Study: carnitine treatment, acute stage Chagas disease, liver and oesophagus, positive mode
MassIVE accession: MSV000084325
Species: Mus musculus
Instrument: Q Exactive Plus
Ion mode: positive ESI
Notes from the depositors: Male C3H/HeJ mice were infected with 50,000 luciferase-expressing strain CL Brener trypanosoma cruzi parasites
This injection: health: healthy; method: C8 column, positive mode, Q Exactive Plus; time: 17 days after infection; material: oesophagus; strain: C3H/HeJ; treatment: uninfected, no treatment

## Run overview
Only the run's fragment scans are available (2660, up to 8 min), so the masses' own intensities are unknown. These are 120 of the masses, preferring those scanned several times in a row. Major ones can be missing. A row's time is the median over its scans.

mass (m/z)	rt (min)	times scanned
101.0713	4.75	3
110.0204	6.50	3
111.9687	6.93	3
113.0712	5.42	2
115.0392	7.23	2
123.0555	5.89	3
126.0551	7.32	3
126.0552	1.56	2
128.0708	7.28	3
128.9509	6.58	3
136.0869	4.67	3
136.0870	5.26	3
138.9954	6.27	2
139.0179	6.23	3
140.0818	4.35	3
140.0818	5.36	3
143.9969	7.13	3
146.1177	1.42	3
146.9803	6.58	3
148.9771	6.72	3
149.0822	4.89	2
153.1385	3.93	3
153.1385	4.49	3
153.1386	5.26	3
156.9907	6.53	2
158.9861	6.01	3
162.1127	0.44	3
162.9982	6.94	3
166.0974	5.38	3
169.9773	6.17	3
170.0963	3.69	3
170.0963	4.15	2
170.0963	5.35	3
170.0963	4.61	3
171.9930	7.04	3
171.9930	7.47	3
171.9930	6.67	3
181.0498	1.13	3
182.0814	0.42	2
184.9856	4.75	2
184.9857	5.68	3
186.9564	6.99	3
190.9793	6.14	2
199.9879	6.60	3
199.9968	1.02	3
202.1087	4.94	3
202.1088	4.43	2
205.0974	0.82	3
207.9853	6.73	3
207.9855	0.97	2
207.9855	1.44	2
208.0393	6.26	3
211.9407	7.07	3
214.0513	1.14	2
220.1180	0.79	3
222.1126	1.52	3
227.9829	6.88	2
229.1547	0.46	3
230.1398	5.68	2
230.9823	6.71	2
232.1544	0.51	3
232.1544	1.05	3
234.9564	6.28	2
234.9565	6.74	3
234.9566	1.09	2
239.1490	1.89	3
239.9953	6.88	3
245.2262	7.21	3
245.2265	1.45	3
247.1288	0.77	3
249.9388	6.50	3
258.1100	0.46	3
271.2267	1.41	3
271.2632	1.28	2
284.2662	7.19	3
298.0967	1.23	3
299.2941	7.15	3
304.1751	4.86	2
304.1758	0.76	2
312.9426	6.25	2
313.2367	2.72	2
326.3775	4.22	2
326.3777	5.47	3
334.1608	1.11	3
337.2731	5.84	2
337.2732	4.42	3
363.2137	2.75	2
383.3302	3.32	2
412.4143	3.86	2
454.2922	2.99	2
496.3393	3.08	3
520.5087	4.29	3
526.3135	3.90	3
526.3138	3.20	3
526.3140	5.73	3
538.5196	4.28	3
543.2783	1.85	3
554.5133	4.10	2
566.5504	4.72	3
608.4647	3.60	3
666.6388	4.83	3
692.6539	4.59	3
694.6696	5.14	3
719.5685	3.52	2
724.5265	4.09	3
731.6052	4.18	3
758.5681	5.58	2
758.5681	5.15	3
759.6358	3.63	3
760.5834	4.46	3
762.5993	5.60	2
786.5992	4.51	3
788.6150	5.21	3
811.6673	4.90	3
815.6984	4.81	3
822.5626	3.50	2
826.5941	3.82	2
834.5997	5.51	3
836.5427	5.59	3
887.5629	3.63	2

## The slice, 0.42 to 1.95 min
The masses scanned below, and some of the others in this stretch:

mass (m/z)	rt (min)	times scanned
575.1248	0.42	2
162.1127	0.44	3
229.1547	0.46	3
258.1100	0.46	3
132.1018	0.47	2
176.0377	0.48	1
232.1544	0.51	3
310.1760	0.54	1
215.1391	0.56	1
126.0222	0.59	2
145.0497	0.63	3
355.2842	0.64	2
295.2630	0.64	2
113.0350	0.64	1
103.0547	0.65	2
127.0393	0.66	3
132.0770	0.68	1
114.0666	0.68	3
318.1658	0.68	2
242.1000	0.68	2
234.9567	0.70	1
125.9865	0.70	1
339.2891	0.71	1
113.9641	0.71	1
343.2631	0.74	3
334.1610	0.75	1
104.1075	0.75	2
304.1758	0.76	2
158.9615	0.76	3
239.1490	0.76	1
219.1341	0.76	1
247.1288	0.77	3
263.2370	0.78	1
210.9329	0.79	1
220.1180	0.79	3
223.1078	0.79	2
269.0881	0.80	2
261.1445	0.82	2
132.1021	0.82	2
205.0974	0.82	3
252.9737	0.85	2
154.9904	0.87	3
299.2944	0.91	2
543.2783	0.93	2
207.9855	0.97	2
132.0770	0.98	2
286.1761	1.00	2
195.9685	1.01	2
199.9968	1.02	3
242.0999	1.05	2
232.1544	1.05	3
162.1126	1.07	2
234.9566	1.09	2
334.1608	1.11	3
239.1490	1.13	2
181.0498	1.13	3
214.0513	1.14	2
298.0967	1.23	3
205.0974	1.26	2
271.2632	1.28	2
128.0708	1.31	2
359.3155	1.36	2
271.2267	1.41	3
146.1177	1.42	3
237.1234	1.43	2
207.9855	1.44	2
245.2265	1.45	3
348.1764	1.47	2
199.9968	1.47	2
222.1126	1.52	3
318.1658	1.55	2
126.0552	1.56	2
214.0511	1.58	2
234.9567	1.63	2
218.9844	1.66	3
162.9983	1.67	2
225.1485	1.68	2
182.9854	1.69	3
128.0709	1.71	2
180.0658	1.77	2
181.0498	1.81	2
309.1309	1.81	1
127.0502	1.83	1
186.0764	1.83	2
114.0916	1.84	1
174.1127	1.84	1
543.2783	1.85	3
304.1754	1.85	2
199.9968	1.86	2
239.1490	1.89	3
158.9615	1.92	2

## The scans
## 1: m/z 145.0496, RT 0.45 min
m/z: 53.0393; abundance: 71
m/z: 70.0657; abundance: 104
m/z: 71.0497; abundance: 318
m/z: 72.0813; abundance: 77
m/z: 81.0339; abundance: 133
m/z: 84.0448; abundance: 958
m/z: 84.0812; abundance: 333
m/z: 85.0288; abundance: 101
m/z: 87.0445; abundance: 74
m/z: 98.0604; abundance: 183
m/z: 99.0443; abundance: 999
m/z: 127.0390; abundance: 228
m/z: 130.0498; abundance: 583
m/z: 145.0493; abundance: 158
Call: Precursor loses H2O to 127.0390, CH2O2 to 99.0443, CH2O2 + H2O to 81.0339, C2H2O3 to 71.0497. Fragments with one fitting formula: 99.0443 C5H7O2+, 87.0445 C4H7O2+, 85.0288 C4H5O2+, 84.0448 C4H6NO+, 81.0339 C5H5O+, 71.0497 C4H7O+, 53.0393 C4H5+. Commonly read as 84.0448 (glutamate or glutamine fragment), though other structures fit. Formula: undetermined. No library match.

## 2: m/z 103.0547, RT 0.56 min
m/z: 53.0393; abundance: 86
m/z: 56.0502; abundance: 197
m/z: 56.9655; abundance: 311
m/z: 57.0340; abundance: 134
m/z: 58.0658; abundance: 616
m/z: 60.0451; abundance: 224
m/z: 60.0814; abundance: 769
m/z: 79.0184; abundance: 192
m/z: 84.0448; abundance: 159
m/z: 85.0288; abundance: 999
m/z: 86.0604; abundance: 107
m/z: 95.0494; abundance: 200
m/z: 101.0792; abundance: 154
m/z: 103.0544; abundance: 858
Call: Best ion formula, uncertain: C8H7+. Possibly formed in the source. Much of the strong signal is not assigned to this ion.

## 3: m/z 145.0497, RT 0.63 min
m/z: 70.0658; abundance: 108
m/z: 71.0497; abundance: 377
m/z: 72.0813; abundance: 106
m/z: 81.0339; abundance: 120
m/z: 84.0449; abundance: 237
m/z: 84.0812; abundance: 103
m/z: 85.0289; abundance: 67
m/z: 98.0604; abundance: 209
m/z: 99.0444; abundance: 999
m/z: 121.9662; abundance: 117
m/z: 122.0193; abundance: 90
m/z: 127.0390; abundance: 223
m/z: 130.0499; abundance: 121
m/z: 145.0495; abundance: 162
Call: Precursor loses H2O to 127.0390, CH2O2 to 99.0444, CH2O2 + H2O to 81.0339, C2H2O3 to 71.0497. Fragments with one fitting formula: 99.0444 C5H7O2+, 85.0289 C4H5O2+, 84.0449 C4H6NO+, 81.0339 C5H5O+, 71.0497 C4H7O+. Commonly read as 84.0449 (glutamate or glutamine fragment), though other structures fit. Formula: undetermined. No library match.

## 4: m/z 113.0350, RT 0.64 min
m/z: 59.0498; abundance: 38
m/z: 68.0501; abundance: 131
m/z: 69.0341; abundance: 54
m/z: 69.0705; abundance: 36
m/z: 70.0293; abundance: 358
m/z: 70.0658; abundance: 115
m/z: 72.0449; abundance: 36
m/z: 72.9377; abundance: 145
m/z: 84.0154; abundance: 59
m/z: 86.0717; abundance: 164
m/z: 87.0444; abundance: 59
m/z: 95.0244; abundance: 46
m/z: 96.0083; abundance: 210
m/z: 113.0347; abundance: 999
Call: Tentatively Uracil, O=c1cc[nH]c(=O)[nH]1 (C4H4N2O2, [M+H]+).

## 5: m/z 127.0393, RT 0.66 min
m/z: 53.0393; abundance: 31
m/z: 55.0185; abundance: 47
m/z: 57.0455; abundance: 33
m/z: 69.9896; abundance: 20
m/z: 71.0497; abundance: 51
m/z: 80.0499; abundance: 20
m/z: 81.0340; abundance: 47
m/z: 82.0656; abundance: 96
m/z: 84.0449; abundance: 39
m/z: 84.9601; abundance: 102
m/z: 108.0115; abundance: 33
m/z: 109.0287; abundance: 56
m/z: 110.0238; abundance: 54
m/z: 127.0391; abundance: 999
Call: Precursor loses H2O to 109.0287, CH2O2 to 81.0340, C2H2O3 to 53.0393. Fragments with one fitting formula: 109.0287 C6H5O2+, 81.0340 C5H5O+, 71.0497 C4H7O+, 57.0455 C2H5N2+, 55.0185 C3H3O+, 53.0393 C4H5+. Formula: undetermined. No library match.

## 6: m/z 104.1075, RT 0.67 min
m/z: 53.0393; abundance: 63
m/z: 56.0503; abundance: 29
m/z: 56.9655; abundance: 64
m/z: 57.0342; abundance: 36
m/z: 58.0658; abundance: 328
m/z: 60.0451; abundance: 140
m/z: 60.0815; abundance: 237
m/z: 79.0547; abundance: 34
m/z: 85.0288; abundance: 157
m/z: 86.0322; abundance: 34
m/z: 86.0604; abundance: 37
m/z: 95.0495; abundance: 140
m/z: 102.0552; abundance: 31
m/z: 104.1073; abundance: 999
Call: [M]+ of C5H14NO, probably Choline, C[N+](C)(C)CCO. (p = 0.90). Class: Organonitrogen compounds.
Annotated peaks:
  104.1073 C5H14NO+ precursor
  60.0815 C3H10N+ protonated trimethylamine
  60.0451 C2H6NO+
  58.0658 C3H8N+ dimethyliminium
  57.0342 C3H5O+
  56.0503 C3H6N+
  53.0393 C4H5+
Chance of each structure for C5H14NO [M]+:
  0.90 Choline, C[N+](C)(C)CCO
  0.10 not listed

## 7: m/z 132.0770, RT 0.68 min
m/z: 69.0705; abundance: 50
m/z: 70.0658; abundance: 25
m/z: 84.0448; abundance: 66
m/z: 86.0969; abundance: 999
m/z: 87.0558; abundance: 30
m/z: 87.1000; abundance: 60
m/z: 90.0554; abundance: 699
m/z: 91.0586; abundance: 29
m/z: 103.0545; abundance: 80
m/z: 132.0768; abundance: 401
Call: The ion is C4H10N3O2+.

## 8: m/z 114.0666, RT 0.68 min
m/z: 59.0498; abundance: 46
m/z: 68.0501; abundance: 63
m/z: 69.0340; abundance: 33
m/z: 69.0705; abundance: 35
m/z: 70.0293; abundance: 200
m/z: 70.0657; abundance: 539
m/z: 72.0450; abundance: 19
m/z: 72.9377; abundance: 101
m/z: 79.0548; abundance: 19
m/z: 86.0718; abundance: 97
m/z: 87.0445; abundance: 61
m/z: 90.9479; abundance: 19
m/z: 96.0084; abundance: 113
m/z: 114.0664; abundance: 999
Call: Best ion formula, uncertain: C4H8N3O+.

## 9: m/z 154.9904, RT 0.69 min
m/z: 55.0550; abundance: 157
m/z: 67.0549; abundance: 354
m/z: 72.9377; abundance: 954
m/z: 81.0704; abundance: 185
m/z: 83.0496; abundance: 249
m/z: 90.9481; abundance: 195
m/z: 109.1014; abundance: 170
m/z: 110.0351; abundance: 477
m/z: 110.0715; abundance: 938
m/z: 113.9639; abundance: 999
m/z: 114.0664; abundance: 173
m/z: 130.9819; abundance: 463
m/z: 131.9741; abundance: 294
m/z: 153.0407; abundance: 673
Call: Likely iron adduct ion: FeC4H7N2O+. (p = 0.94)

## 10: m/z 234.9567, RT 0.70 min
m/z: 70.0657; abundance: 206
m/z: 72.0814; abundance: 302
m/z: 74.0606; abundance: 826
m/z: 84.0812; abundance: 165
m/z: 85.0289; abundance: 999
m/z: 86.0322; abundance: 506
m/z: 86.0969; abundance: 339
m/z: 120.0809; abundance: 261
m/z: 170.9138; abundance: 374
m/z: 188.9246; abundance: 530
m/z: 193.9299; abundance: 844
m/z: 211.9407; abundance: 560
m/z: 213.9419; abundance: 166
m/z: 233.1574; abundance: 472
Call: Likely inorganic or metal-containing ion. This scan alone may not settle the call. (p = 0.78)

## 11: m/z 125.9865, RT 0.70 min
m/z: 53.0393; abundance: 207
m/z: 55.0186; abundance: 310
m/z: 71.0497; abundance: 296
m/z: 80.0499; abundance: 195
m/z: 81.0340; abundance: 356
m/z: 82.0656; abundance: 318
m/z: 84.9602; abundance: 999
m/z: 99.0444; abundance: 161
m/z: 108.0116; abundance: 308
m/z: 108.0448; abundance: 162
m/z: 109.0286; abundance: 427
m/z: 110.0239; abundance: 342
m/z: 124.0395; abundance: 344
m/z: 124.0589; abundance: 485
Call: Formula: undetermined. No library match.

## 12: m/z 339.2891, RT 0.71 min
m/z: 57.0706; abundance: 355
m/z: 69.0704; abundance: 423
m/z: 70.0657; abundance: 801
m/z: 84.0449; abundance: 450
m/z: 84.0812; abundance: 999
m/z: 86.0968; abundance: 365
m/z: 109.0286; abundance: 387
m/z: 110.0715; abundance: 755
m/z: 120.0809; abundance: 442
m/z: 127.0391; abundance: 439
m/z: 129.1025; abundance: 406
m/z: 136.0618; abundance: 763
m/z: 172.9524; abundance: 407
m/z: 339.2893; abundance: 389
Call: Fragments with one fitting formula: 129.1025 C6H13N2O+, 127.0391 C6H7O3+, 120.0809 C8H10N+, 110.0715 C5H8N3+, 109.0286 C6H5O2+, 86.0968 C5H12N+, 84.0812 C5H10N+, 84.0449 C4H6NO+, 70.0657 C4H8N+, 69.0704 C5H9+, 57.0706 C4H9+. Commonly read as 120.0809 (phenylalanine immonium), 110.0715 (histidine immonium), 86.0968 (leucine or isoleucine immonium), though other structures fit. Formula: undetermined. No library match.

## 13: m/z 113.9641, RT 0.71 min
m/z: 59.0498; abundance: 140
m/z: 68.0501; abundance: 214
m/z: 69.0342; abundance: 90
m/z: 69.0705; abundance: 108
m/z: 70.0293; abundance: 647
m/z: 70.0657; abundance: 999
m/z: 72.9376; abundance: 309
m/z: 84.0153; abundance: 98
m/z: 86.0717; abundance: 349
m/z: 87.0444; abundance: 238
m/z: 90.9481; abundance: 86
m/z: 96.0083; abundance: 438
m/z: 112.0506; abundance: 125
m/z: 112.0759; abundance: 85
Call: Likely iron adduct ion: FeC2H4NO+. This scan alone may not settle the call. (p = 0.91)

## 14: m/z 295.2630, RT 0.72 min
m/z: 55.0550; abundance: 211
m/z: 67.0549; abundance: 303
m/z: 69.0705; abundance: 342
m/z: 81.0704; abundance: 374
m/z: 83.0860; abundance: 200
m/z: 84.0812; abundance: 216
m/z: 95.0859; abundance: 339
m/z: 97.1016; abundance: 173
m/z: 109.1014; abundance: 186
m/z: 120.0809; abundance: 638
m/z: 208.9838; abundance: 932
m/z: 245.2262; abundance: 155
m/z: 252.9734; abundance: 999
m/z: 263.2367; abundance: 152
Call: Precursor loses CH4O to 263.2367. Fragments with one fitting formula: 109.1014 C8H13+, 97.1016 C7H13+, 95.0859 C7H11+, 84.0812 C5H10N+, 83.0860 C6H11+, 81.0704 C6H9+, 69.0705 C5H9+, 67.0549 C5H7+, 55.0550 C4H7+. Commonly read as 84.0812 (lysine or pipecolate immonium), though other structures fit. Formula: undetermined. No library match.

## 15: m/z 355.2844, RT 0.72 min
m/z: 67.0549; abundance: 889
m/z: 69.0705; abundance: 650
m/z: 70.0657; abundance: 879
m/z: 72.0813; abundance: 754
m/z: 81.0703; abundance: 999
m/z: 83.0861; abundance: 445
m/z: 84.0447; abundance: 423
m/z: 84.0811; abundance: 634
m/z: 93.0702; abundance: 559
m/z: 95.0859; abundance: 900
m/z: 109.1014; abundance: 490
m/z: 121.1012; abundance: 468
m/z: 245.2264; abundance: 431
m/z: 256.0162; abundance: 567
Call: Fragments with one fitting formula: 121.1012 C9H13+, 109.1014 C8H13+, 95.0859 C7H11+, 93.0702 C7H9+, 84.0811 C5H10N+, 84.0447 C4H6NO+, 83.0861 C6H11+, 81.0703 C6H9+, 72.0813 C4H10N+, 70.0657 C4H8N+, 69.0705 C5H9+, 67.0549 C5H7+. Commonly read as 84.0811 (lysine or pipecolate immonium), 84.0447 (glutamate or glutamine fragment), 70.0657 (proline immonium), though other structures fit. Formula: undetermined. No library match.

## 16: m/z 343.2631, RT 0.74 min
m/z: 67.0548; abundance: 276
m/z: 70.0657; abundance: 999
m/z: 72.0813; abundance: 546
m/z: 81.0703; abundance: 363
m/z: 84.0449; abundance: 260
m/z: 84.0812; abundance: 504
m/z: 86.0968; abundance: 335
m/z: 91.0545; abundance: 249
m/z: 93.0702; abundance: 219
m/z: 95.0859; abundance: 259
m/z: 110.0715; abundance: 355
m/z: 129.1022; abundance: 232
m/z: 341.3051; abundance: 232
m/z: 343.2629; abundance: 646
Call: Fragments with one fitting formula: 110.0715 C5H8N3+, 95.0859 C7H11+, 93.0702 C7H9+, 91.0545 C7H7+, 86.0968 C5H12N+, 84.0812 C5H10N+, 84.0449 C4H6NO+, 81.0703 C6H9+, 72.0813 C4H10N+, 70.0657 C4H8N+, 67.0548 C5H7+. Commonly read as 110.0715 (histidine immonium), 91.0545 (benzyl or tropylium), 86.0968 (leucine or isoleucine immonium), though other structures fit. Formula: undetermined. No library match.

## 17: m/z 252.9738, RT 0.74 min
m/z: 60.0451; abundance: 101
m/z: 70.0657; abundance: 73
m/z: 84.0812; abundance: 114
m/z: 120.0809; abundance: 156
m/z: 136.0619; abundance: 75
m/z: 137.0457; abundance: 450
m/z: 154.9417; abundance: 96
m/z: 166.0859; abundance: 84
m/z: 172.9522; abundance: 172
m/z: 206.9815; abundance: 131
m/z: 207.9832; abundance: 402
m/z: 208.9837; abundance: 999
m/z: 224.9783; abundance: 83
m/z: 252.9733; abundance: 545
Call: Precursor loses CO2 to 208.9837. Formula: undetermined. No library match.

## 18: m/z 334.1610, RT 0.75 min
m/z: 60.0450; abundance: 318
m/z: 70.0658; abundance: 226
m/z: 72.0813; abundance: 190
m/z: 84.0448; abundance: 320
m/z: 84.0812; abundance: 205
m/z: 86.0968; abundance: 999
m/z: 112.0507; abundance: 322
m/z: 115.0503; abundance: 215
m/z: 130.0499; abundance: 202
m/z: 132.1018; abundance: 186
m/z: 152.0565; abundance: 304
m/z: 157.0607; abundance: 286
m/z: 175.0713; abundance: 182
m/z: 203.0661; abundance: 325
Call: C13H24N3O7+; most likely C13H23N3O7 as [M+H]+. No structure assigned. (p = 0.97). Class: Polypeptides.
Annotated peaks:
  203.0661 C7H11N2O5+
  175.0713 C6H11N2O4+
  157.0607 C6H9N2O3+
  152.0565 C4H10NO5+
  132.1018 C6H14NO2+
  130.0499 C5H8NO3+
  115.0503 C4H7N2O2+
  112.0507 C4H6N3O+
  86.0968 C5H12N+
  84.0812 C5H10N+
  84.0448 C4H6NO+
  72.0813 C4H10N+
  70.0658 C4H8N+
  60.0450 C2H6NO+
Chance of each structure for C13H23N3O7 [M+H]+:
  0.28 Ser-Asp-Ile, CCC(C)C(NC(=O)C(CC(=O)O)NC(=O)C(N)CO)C(=O)O
  0.04 Ser-Asp-Leu, CC(C)CC(NC(=O)C(CC(=O)O)NC(=O)C(N)CO)C(=O)O
  0.68 not listed

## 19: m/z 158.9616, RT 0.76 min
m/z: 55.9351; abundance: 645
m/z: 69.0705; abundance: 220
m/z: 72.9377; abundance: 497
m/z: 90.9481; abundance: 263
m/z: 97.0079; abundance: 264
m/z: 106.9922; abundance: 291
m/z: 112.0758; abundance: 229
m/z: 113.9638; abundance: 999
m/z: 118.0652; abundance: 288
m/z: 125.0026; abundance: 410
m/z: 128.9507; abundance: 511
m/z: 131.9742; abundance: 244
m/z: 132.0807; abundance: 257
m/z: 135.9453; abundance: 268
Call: Likely salt cluster ion. (p = 0.80)

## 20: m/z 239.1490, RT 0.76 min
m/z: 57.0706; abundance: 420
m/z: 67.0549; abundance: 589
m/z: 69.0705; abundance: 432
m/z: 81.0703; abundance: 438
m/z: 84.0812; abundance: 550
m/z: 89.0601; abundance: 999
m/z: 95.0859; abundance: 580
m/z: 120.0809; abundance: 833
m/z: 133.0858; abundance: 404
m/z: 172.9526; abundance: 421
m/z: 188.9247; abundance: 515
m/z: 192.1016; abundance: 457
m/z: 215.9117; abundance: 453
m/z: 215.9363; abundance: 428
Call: Possibly a dimer of the ion at 120.0809. Fragments with one fitting formula: 120.0809 C8H10N+, 89.0601 C4H9O2+, 84.0812 C5H10N+, 69.0705 C5H9+, 67.0549 C5H7+, 57.0706 C4H9+. Commonly read as 120.0809 (phenylalanine immonium), 89.0601 (polyethylene glycol unit), 84.0812 (lysine or pipecolate immonium), though other structures fit. Formula: undetermined. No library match.

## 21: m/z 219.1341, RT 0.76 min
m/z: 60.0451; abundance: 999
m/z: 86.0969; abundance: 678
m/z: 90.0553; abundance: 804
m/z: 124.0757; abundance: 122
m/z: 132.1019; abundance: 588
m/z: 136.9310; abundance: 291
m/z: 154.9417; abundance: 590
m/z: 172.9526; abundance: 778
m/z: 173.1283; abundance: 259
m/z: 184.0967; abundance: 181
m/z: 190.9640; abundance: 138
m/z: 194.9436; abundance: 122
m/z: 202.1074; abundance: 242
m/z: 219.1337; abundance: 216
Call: Tentatively Serylleucine, CC(C)CC(NC(=O)C(N)CO)C(=O)O or a related isomer (C9H18N2O4, [M+H]+). (p = 0.61). Class: Carboxylic acids and derivatives.
Annotated peaks:
  219.1337 C9H19N2O4+ precursor
  202.1074 C9H16NO4+
  184.0967 C9H14NO3+
  173.1283 C8H17N2O2+
  132.1019 C6H14NO2+
  124.0757 C7H10NO+
  90.0553 C3H8NO2+
  86.0969 C5H12N+
  60.0451 C2H6NO+
Chance of each structure for C9H18N2O4 [M+H]+:
  0.19 Serylleucine, CC(C)CC(NC(=O)C(N)CO)C(=O)O
  0.19 Ser-Ile, CCC(C)C(NC(=O)C(N)CO)C(=O)O
  0.62 not listed

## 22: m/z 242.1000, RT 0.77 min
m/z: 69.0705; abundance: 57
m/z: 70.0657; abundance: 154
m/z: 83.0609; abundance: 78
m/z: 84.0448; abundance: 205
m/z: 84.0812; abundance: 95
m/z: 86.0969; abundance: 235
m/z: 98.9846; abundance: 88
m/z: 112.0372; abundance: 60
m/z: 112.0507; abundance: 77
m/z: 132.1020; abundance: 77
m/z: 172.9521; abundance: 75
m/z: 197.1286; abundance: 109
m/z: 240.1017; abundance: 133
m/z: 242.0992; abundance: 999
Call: C9H17NNaO5+; most likely C9H17NO5 as [M+Na]+. No structure assigned. (p = 0.79).
Annotated peaks:
  242.0992 C9H17NNaO5+ precursor
  132.1020 C6H14NO2+
  112.0372 C3H7NNaO2+
  86.0969 C5H12N+
  84.0812 C5H10N+
  84.0448 C4H6NO+
  70.0657 C4H8N+
  69.0705 C5H9+
Chance of each structure for C9H17NO5 [M+Na]+:
  0.18 pantothenic acid, CC(C)(CO)C(O)C(=O)NCCC(=O)O
  0.82 not listed

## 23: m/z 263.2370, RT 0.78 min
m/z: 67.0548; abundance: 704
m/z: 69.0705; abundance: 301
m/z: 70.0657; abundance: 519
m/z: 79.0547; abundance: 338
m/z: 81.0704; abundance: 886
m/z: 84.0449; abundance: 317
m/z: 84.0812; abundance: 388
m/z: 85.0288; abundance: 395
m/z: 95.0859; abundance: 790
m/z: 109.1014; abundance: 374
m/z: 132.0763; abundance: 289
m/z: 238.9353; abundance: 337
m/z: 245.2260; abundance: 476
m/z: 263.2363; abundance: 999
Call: Fragments with one fitting formula: 109.1014 C8H13+, 95.0859 C7H11+, 81.0704 C6H9+, 79.0547 C6H7+, 69.0705 C5H9+, 67.0548 C5H7+. Formula: undetermined. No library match.

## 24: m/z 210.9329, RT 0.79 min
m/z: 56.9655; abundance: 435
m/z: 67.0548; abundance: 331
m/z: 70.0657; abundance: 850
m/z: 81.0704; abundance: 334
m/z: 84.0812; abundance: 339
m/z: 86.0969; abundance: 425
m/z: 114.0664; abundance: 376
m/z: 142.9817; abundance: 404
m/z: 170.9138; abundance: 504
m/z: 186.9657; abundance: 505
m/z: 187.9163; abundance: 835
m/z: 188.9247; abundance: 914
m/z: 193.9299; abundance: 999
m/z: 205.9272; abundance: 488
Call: Formula: undetermined. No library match.

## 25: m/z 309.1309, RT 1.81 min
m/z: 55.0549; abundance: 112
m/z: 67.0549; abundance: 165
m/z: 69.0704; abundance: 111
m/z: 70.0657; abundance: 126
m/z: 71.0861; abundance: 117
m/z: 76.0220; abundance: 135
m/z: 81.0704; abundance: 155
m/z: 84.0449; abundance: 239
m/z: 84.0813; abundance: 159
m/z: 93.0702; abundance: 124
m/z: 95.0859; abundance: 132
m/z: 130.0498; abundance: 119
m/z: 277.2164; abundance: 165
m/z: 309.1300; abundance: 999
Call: Best ion formula, uncertain: C12H17N6O4+. This ion alone may not settle the call. (p = 0.89).
Annotated peaks:
  309.1300 C12H17N6O4+ precursor
  130.0498 C5H8NO3+
  95.0859 C7H11+
  93.0702 C7H9+
  84.0813 C5H10N+
  84.0449 C4H6NO+
  81.0704 C6H9+
  71.0861 C5H11+
  70.0657 C4H8N+
  69.0704 C5H9+
  67.0549 C5H7+
  55.0549 C4H7+

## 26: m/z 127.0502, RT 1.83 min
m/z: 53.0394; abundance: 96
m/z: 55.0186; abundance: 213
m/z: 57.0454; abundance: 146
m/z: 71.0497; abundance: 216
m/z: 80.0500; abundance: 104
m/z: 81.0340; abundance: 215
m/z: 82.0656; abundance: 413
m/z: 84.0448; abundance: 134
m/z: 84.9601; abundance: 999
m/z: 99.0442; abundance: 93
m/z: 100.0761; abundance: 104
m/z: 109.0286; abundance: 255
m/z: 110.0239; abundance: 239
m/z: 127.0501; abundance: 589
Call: C5H7N2O2+; most likely C5H6N2O2 as [M+H]+. No structure assigned.

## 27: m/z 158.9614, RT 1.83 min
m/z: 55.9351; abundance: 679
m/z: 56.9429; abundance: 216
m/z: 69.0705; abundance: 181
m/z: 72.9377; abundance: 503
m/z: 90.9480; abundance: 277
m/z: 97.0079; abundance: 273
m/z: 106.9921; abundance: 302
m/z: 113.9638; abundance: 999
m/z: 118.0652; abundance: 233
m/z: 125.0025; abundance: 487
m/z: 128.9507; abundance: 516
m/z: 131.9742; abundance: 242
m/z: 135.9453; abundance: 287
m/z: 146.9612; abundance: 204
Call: Likely salt cluster ion. (p = 0.80)

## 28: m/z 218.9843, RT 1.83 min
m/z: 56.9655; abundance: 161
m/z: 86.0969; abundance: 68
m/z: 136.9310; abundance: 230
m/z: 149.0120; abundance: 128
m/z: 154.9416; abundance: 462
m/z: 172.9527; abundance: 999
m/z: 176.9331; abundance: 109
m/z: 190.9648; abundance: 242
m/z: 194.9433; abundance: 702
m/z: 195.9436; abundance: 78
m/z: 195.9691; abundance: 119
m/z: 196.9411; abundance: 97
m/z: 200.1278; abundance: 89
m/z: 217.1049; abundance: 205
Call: Formula: undetermined. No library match.

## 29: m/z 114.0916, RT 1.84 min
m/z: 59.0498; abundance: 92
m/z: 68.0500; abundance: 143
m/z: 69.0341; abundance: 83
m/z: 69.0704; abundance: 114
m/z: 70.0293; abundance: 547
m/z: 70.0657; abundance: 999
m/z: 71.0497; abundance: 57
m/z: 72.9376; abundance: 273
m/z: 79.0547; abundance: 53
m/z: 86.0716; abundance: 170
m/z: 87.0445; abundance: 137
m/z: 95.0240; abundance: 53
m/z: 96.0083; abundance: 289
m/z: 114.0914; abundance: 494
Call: C6H12NO+; most likely C6H11NO as [M+H]+. No structure assigned. (p = 0.86).
Annotated peaks:
  114.0914 C6H12NO+ precursor
  79.0547 C6H7+
  71.0497 C4H7O+
  70.0657 C4H8N+
  70.0293 C3H4NO+
  69.0704 C5H9+
  69.0341 C4H5O+
  68.0500 C4H6N+
  59.0498 C3H7O+
Chance of each structure:
  0.07 Aminocaproic acid, NCCCCCC(=O)O as [M+H-H2O]+
  0.04 2,4,5-trimethyl-2,5-dihydro-1,3-oxazole, CC1=NC(C)OC1C as [M+H]+
  0.03 2-[[(1E)-buta-1,3-dienyl]amino]ethanol, C=CC=CNCCO as [M+H]+
  0.86 not listed

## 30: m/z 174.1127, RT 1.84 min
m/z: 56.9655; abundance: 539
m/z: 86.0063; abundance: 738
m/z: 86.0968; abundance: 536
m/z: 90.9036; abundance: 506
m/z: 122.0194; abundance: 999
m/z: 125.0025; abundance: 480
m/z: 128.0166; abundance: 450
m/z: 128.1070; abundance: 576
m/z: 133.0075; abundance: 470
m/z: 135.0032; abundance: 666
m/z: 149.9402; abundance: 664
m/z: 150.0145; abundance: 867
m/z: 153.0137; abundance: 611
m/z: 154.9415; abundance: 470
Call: Best ion formula, uncertain: C8H16NO3+. This scan alone may not settle the call. Much of the strong signal is not assigned to this ion.

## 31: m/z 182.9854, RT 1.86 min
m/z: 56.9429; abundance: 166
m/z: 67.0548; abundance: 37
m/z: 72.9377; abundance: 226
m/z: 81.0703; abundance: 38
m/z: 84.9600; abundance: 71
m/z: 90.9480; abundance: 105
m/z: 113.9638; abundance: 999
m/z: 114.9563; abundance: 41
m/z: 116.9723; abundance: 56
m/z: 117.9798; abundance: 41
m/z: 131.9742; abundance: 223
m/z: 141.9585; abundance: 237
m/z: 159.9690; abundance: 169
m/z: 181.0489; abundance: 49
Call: Likely iron adduct ion: FeC5H7N2O2+. (p = 0.76)

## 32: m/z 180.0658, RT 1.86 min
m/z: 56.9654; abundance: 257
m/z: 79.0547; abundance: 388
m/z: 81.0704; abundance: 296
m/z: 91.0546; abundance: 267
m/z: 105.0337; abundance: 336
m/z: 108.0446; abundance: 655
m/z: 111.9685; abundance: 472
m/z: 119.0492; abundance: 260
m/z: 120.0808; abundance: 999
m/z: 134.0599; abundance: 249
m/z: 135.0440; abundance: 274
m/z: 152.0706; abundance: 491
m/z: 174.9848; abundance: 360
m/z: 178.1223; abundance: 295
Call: The ion is C9H10NO3+. (p = 1.00).
Annotated peaks:
  152.0706 C8H10NO2+
  135.0440 C8H7O2+
  134.0599 C8H8NO+
  119.0492 C8H7O+
  108.0446 C6H6NO+
  105.0337 C7H5O+
  91.0546 C7H7+
  81.0704 C6H9+
  79.0547 C6H7+
Chance of each structure:
  0.20 dopa, NC(Cc1ccc(O)c(O)c1)C(=O)O as [M+H-H2O]+
  0.03 3-(4-hydroxyphenyl)-2-oxopropanamide, NC(=O)C(=O)Cc1ccc(O)cc1 as [M+H]+
  0.77 not listed

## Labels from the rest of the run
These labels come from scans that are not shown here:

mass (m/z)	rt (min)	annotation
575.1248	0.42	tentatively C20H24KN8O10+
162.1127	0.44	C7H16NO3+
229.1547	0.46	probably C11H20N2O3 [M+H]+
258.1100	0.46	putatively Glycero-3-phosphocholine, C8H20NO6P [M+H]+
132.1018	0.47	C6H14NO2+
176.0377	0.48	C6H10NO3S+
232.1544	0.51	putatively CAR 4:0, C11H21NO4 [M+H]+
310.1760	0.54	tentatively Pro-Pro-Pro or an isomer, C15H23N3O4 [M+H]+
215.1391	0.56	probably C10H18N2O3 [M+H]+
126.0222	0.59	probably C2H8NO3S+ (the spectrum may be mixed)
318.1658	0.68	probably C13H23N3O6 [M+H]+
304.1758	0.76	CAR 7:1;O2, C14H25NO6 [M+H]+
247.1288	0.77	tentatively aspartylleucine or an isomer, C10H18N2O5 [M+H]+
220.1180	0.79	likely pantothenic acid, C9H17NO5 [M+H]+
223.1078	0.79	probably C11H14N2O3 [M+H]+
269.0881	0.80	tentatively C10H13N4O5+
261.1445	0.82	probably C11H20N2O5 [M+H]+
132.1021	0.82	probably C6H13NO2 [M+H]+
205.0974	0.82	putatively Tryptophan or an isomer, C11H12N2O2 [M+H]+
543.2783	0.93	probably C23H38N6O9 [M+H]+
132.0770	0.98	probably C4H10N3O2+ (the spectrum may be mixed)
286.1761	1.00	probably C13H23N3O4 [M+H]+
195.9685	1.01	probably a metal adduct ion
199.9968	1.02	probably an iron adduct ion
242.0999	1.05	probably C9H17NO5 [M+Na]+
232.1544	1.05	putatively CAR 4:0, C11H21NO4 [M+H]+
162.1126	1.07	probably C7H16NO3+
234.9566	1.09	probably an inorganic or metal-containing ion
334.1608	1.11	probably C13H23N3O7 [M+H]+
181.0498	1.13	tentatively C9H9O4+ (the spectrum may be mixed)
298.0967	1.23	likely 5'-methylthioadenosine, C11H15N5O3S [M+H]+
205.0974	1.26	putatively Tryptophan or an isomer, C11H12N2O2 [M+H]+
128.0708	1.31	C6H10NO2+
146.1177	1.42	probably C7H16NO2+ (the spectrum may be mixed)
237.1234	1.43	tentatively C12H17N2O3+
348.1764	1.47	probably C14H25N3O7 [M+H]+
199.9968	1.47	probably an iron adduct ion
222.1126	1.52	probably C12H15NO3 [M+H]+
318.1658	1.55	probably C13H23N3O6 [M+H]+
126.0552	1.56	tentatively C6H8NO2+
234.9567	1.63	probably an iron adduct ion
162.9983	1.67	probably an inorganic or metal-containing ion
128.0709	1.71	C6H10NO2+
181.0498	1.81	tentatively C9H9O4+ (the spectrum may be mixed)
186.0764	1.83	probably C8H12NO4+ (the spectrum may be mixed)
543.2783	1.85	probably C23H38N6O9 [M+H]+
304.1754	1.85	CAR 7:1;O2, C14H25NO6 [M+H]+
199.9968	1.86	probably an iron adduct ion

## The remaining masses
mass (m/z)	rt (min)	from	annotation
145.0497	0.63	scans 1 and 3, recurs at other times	unknown (perhaps background, or a peak's tail)
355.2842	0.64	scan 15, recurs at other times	unknown (perhaps background, or a peak's tail)
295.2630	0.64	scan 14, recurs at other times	unknown (perhaps background, or a peak's tail)
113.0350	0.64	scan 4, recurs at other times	tentatively Uracil, C4H4N2O2 [M+H]+ (perhaps background, or a peak's tail)
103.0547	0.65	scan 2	tentatively C8H7+ (the spectrum may be mixed)
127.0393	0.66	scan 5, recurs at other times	unknown (perhaps background, or a peak's tail)
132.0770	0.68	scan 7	probably C4H10N3O2+
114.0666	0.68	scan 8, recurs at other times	tentatively C4H8N3O+ (perhaps background, or a peak's tail)
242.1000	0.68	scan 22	probably C9H17NO5 [M+Na]+
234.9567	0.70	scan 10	probably an inorganic or metal-containing ion
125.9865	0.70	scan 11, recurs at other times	unknown (perhaps background, or a peak's tail)
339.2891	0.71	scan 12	unknown
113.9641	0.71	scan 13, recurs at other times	probably an iron adduct ion (perhaps background, or a peak's tail)
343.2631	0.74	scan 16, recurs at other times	unknown (perhaps background, or a peak's tail)
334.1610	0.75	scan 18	probably C13H23N3O7 [M+H]+
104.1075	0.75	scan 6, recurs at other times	likely Choline, C5H14NO [M]+ (perhaps background, or a peak's tail)
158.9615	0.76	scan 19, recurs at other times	probably a salt cluster ion (perhaps background, or a peak's tail)
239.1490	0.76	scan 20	unknown
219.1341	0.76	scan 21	tentatively Serylleucine or an isomer, C9H18N2O4 [M+H]+
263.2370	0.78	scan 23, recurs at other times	unknown (perhaps background, or a peak's tail)
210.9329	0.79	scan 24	unknown
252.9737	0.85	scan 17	unknown
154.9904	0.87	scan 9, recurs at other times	probably an iron adduct ion (perhaps background, or a peak's tail)
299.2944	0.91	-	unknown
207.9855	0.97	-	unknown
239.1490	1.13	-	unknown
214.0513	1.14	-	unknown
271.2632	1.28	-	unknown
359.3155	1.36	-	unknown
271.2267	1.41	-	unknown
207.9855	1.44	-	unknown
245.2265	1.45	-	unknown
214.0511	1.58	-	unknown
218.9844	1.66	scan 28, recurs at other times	unknown (perhaps background, or a peak's tail)
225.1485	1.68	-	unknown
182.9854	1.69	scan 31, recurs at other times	probably an iron adduct ion (perhaps background, or a peak's tail)
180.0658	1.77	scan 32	C9H10NO3+
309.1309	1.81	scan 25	tentatively C12H17N6O4+
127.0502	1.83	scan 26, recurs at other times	probably C5H6N2O2 [M+H]+ (perhaps background, or a peak's tail)
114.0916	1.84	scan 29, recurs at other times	probably C6H11NO [M+H]+ (perhaps background, or a peak's tail)
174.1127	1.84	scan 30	tentatively C8H16NO3+ (the spectrum may be mixed)
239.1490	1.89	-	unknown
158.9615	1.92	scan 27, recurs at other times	probably a salt cluster ion (perhaps background, or a peak's tail)